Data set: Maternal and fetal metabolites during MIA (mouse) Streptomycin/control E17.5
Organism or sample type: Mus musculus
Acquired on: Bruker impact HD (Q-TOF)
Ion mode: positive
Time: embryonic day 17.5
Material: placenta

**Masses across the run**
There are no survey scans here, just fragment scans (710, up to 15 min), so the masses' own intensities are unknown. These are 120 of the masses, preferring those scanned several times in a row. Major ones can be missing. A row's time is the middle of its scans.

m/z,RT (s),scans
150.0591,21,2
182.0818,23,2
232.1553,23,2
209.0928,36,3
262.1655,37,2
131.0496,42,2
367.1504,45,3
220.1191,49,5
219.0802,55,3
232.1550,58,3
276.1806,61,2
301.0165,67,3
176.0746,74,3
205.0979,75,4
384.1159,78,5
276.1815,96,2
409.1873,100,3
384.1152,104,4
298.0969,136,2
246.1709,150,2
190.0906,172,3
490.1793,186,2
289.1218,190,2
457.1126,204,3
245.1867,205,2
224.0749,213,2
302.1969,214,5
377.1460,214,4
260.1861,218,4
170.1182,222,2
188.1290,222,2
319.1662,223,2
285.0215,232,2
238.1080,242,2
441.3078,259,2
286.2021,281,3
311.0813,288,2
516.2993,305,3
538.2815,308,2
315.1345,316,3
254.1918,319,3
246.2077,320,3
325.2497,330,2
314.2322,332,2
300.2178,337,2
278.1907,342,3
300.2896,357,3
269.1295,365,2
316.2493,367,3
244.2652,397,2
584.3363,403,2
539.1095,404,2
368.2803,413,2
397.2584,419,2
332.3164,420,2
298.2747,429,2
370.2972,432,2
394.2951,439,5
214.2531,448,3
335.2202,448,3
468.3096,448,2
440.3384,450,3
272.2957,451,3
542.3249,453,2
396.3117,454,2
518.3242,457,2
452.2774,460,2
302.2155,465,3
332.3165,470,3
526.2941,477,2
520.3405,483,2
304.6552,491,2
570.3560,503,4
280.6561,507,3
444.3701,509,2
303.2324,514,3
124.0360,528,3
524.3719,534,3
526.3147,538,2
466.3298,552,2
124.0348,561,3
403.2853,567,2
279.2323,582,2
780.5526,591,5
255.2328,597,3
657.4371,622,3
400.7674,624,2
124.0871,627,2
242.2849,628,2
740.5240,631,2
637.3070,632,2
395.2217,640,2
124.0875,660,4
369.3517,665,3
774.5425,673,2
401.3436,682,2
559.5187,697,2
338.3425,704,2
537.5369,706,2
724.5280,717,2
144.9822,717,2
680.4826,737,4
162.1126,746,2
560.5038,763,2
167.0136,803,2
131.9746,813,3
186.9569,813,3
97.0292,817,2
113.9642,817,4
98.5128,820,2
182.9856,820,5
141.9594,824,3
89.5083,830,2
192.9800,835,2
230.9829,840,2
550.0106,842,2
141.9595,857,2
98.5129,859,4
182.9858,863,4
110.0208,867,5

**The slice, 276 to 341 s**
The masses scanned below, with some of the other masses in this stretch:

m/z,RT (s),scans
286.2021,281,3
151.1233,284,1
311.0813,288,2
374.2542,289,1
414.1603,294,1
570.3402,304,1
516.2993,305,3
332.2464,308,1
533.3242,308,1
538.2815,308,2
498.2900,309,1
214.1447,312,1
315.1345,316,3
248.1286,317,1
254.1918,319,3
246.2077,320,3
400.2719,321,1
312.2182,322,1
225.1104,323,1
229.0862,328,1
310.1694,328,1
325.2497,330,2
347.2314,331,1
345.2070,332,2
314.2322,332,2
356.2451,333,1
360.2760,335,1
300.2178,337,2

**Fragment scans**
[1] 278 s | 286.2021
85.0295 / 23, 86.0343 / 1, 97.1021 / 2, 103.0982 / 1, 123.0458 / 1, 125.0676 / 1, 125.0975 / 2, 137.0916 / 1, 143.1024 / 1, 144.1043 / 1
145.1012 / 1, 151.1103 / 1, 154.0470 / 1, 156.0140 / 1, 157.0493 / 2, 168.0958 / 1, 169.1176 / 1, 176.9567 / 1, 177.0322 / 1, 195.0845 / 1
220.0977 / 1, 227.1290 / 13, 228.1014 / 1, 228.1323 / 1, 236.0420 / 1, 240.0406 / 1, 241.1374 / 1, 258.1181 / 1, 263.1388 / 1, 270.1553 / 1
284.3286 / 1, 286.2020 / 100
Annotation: Ion formula C15H28NO4+; adduct and structure open. Class: Fatty Acyls.
Fragment ions:
- 85.0295 C4H5O2+
- 97.1021 C7H13+
- 125.0975 C8H13O+
- 157.0493 C7H9O4+
- 227.1290 C12H19O4+
- 286.2020 C15H28NO4+ precursor

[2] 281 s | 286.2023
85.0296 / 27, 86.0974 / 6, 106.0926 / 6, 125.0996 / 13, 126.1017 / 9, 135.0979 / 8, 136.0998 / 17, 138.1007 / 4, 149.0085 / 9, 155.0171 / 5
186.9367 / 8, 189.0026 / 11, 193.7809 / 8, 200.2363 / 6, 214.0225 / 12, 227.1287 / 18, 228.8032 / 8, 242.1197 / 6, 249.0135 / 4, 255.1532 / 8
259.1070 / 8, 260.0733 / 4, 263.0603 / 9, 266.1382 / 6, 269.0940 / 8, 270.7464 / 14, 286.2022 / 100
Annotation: Ion formula probably C15H28NO4+.

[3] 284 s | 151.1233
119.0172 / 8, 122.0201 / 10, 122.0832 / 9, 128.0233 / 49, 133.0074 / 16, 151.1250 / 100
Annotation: Ion formula probably C9H15N2+.

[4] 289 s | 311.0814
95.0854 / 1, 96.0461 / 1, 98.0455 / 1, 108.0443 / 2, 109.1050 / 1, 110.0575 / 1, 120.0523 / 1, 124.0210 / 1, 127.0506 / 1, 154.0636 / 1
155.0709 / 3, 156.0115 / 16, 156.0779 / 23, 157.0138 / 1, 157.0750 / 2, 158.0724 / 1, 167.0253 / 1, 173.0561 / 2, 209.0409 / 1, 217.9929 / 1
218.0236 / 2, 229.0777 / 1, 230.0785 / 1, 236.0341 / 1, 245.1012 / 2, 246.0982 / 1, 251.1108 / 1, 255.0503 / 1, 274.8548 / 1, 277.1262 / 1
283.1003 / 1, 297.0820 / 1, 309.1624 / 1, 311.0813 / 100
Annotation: Formula C12H14N4O4S, ion [M+H]+. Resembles Sulfadimethoxine (COc1cc(NS(=O)(=O)c2ccc(N)cc2)nc(OC)n1) but not peak for peak; possibly an isomer. Ambiguous: Sulfadoxine (COc1ncnc(NS(=O)(=O)c2ccc(N)cc2)c1OC) fits too.
Fragment ions:
- 108.0443 C6H6NO+
- 127.0506 C5H7N2O2+
- 155.0709 C8H11O3+
- 156.0115 C6H6NO2S+
- 156.0779 C6H10N3O2+
- 173.0561 C6H9N2O4+
- 218.0236 C6H8N3O4S+
- 311.0813 C12H15N4O4S+ precursor

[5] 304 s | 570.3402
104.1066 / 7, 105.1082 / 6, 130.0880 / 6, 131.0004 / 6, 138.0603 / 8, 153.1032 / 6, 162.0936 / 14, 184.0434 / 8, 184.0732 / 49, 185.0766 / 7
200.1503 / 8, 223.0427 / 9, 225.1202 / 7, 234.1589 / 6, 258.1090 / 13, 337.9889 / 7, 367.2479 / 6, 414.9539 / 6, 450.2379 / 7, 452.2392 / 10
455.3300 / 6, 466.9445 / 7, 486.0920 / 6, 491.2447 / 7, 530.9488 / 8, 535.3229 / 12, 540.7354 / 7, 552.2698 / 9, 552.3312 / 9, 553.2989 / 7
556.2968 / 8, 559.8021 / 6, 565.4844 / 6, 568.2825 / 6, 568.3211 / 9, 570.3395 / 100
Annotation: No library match. No confident formula. Losses from the precursor: H2O to 552.3312. By mass alone: 153.1032 C8H13N2O+.

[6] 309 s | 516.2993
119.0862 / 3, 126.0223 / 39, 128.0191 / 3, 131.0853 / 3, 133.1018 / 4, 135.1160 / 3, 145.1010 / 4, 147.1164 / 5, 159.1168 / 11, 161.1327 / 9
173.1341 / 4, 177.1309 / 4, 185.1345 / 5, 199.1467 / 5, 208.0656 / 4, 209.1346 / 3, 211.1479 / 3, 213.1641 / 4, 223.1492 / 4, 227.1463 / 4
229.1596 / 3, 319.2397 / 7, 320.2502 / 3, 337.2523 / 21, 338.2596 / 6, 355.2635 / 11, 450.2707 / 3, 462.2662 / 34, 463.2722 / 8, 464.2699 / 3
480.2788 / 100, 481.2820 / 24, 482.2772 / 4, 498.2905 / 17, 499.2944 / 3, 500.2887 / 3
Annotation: [M+H]+ of C26H45NO7S: taurohyocholic acid, CC(CCC(=O)NCCS(=O)(=O)O)C1CCC2C3C(O)C(O)C4CC(O)CCC4(C)C3CCC12C, or an isomer much like it.
Ranked candidates for C26H45NO7S [M+H]+:
- taurohyocholic acid, CC(CCC(=O)NCCS(=O)(=O)O)C1CCC2C3C(O)C(O)C4CC(O)CCC4(C)C3CCC12C (41%)
- CC(CCC(=O)NCCS(=O)(=O)O)C1CCC2C3CC(O)C4CC(O)CCC4(C)C3CC(O)C12C (7%)
- CC(CCC(=O)NCCS(=O)(=O)O)C1CCC2C3(O)CCC4CC(O)CCC4(C)C3CC(O)C12C (5%)
- none of these (47%)
Fragment ions:
- 126.0223 C2H8NO3S+
- 133.1018 C10H13+
- 159.1168 C12H15+
- 161.1327 C12H17+
- 173.1341 C13H17+
- 177.1309 C9H21OS+
- 355.2635 C24H35O2+
- 480.2788 C26H42NO5S+
- 498.2905 C26H44NO6S+

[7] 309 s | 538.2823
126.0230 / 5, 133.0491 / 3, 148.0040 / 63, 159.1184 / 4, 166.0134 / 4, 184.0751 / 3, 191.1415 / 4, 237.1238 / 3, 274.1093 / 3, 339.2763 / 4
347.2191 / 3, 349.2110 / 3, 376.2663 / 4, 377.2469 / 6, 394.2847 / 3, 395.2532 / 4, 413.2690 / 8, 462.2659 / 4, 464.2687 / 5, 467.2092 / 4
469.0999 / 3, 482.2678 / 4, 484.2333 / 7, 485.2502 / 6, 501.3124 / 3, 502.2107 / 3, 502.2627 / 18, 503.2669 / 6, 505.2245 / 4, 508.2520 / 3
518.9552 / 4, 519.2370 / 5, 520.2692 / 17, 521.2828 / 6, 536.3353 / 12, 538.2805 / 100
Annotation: Appears at about the same time as scan 6, and the two masses fit one molecule, C26H45NO7S, as [M+H]+ there and [M+Na]+ here. So this ion is probably C26H45NNaO7S+.
Fragment ions:
- 126.0230 C2H8NO3S+
- 159.1184 C12H15+
- 166.0134 C7H4NO4+
- 184.0751 C10H11NNaO+
- 191.1415 C11H20NaO+
- 376.2663 C21H39NNaOS+
- 413.2690 C24H38NaO4+
- 462.2659 C24H41NNaO4S+
- 467.2092 C22H36NaO7S+
- 538.2805 C26H45NNaO7S+ precursor

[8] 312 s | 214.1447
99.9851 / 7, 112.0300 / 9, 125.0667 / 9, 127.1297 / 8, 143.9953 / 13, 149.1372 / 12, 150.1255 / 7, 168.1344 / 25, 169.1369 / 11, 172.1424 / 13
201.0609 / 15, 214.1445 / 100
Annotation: Ion formula probably C11H20NO3+. A better scan would help confirm this.

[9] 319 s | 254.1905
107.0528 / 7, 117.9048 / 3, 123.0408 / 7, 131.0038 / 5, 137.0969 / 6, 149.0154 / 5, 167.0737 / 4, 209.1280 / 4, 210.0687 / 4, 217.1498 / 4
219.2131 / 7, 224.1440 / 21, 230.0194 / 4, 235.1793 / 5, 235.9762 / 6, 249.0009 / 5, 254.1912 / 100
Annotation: Ion formula probably C18H24N+. A better scan would help confirm this.

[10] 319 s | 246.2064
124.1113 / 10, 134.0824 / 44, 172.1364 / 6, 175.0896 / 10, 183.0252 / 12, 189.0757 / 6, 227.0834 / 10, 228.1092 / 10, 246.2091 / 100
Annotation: C13H28NO3+; most likely C13H27NO3 as [M+H]+. No structure assigned.

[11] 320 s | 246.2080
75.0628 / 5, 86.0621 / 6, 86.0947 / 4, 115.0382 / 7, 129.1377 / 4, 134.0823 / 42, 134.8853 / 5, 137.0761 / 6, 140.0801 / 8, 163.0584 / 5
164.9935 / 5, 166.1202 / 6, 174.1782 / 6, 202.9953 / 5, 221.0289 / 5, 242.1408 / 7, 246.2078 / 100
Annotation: Ion formula probably C13H28NO3+. A better scan would help confirm this.

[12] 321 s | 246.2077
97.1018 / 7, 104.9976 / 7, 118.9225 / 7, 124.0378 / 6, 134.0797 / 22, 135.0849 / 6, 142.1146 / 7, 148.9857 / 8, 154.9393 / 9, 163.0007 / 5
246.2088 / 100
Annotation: Ion formula probably C13H28NO3+. A better scan would help confirm this.

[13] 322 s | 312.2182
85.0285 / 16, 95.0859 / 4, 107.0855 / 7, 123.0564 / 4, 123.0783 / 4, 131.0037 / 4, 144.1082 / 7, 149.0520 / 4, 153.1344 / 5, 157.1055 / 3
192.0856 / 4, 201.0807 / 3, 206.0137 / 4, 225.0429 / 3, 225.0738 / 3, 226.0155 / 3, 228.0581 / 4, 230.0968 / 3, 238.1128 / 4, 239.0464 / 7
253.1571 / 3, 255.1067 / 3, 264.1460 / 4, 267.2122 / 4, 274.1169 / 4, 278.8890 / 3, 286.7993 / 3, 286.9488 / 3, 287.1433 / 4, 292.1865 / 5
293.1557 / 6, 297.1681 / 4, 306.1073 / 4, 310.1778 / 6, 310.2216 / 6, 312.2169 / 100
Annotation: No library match. No confident formula. By mass alone: 107.0855 C8H11+, 95.0859 C7H11+, 85.0285 C4H5O2+.

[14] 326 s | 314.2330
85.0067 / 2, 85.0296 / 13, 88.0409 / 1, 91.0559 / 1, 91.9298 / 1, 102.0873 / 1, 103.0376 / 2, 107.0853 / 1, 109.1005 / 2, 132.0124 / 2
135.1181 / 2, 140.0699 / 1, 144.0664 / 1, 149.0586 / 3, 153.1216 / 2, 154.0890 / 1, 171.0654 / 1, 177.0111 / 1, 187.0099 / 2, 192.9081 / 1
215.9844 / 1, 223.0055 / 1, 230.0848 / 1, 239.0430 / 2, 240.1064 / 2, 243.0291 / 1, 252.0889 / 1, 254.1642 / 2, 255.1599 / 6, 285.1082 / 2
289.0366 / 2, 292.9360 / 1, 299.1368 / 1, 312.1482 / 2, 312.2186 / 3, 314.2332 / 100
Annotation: Ion formula probably C17H32NO4+.

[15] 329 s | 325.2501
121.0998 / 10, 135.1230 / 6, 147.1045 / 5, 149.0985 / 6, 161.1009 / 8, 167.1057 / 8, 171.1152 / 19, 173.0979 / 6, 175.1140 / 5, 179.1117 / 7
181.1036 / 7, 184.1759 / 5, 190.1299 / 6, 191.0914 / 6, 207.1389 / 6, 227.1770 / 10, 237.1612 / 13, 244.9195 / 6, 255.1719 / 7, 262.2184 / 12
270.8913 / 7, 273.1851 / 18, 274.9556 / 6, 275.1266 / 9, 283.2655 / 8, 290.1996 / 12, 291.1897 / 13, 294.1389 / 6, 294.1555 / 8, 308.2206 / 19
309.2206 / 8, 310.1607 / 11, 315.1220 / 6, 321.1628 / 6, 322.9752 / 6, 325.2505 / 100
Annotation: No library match. No confident formula.

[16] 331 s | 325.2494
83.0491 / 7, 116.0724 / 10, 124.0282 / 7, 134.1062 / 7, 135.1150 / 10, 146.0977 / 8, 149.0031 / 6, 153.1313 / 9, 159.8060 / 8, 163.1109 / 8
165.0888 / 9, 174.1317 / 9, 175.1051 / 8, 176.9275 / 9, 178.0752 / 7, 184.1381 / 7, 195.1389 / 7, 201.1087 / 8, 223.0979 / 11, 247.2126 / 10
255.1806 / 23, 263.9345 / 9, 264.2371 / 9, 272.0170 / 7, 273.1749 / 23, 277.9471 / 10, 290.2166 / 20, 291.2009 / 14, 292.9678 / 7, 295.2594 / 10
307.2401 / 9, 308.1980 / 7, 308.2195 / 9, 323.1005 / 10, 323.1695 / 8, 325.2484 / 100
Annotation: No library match. No confident formula. Losses from the precursor: H2O to 307.2401.

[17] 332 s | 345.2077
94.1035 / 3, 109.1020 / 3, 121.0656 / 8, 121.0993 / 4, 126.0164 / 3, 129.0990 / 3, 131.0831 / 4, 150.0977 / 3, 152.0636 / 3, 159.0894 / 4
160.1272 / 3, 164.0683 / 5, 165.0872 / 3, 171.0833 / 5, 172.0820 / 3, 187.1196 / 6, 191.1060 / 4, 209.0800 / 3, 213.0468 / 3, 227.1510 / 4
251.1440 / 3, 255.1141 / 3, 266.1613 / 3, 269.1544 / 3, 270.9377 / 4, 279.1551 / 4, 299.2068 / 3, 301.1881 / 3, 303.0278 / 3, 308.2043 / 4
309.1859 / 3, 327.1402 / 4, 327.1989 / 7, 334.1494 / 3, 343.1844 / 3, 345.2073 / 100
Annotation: Ion formula C21H29O4+; adduct and structure open. A better scan would help confirm this.

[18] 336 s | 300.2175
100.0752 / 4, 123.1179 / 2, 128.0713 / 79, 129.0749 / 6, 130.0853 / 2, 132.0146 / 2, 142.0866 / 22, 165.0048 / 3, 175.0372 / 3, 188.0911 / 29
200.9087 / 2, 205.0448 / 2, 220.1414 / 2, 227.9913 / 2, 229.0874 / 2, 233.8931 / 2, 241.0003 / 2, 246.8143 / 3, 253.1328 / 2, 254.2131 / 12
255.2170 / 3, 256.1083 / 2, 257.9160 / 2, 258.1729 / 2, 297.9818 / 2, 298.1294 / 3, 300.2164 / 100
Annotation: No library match. No confident formula. Losses from the precursor: CH2O2 to 254.2131. By mass alone: 128.0713 C6H10NO2+.

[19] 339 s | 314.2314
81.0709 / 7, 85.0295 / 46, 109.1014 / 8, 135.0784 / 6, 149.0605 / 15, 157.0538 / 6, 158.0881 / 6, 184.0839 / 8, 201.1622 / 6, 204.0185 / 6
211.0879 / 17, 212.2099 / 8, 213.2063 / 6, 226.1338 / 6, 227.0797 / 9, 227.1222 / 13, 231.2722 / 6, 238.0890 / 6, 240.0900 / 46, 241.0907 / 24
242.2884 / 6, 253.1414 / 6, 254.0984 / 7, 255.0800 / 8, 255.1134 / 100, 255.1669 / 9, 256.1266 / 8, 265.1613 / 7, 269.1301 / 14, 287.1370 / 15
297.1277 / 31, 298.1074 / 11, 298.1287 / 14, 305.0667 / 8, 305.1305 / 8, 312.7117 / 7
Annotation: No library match. No confident formula. By mass alone: 109.1014 C8H13+, 85.0295 C4H5O2+, 81.0709 C6H9+.

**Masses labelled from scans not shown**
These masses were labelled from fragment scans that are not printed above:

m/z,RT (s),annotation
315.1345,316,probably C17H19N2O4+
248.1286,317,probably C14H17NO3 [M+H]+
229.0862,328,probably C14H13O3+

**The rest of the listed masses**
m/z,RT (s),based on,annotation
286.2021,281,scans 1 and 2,C15H28NO4+
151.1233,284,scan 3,tentatively C9H15N2+
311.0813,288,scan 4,"tentatively Sulfadimethoxine or an isomer, C12H14N4O4S [M+H]+, often an added standard"
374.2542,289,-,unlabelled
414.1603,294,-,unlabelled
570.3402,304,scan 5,unlabelled
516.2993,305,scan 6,"taurohyocholic acid or an isomer, C26H45NO7S [M+H]+"
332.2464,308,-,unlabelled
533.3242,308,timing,probably [M+NH4]+ of the molecule that gives 516.2993 (taurohyocholic acid or an isomer)
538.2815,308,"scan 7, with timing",probably [M+Na]+ of the molecule that gives 516.2993 (taurohyocholic acid or an isomer)
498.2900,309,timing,probably [M+H-H2O]+ of the molecule that gives 516.2993 (taurohyocholic acid or an isomer)
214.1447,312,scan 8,tentatively C11H20NO3+
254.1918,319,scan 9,tentatively C18H24N+
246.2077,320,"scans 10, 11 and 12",probably C13H27NO3 [M+H]+
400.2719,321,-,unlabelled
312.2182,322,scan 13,unlabelled
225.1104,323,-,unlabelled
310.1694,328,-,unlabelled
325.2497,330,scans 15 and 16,unlabelled
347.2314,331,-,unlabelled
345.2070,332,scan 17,probably C21H29O4+
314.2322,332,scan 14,tentatively C17H32NO4+
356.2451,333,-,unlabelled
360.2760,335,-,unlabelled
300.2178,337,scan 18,unlabelled

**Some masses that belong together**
- At 305 s, 4 masses probably come from one molecule, taurohyocholic acid or an isomer (C26H45NO7S): 516.2993 [M+H]+, 538.2815 [M+Na]+, 533.3242 [M+NH4]+ and 498.2900 [M+H-H2O]+.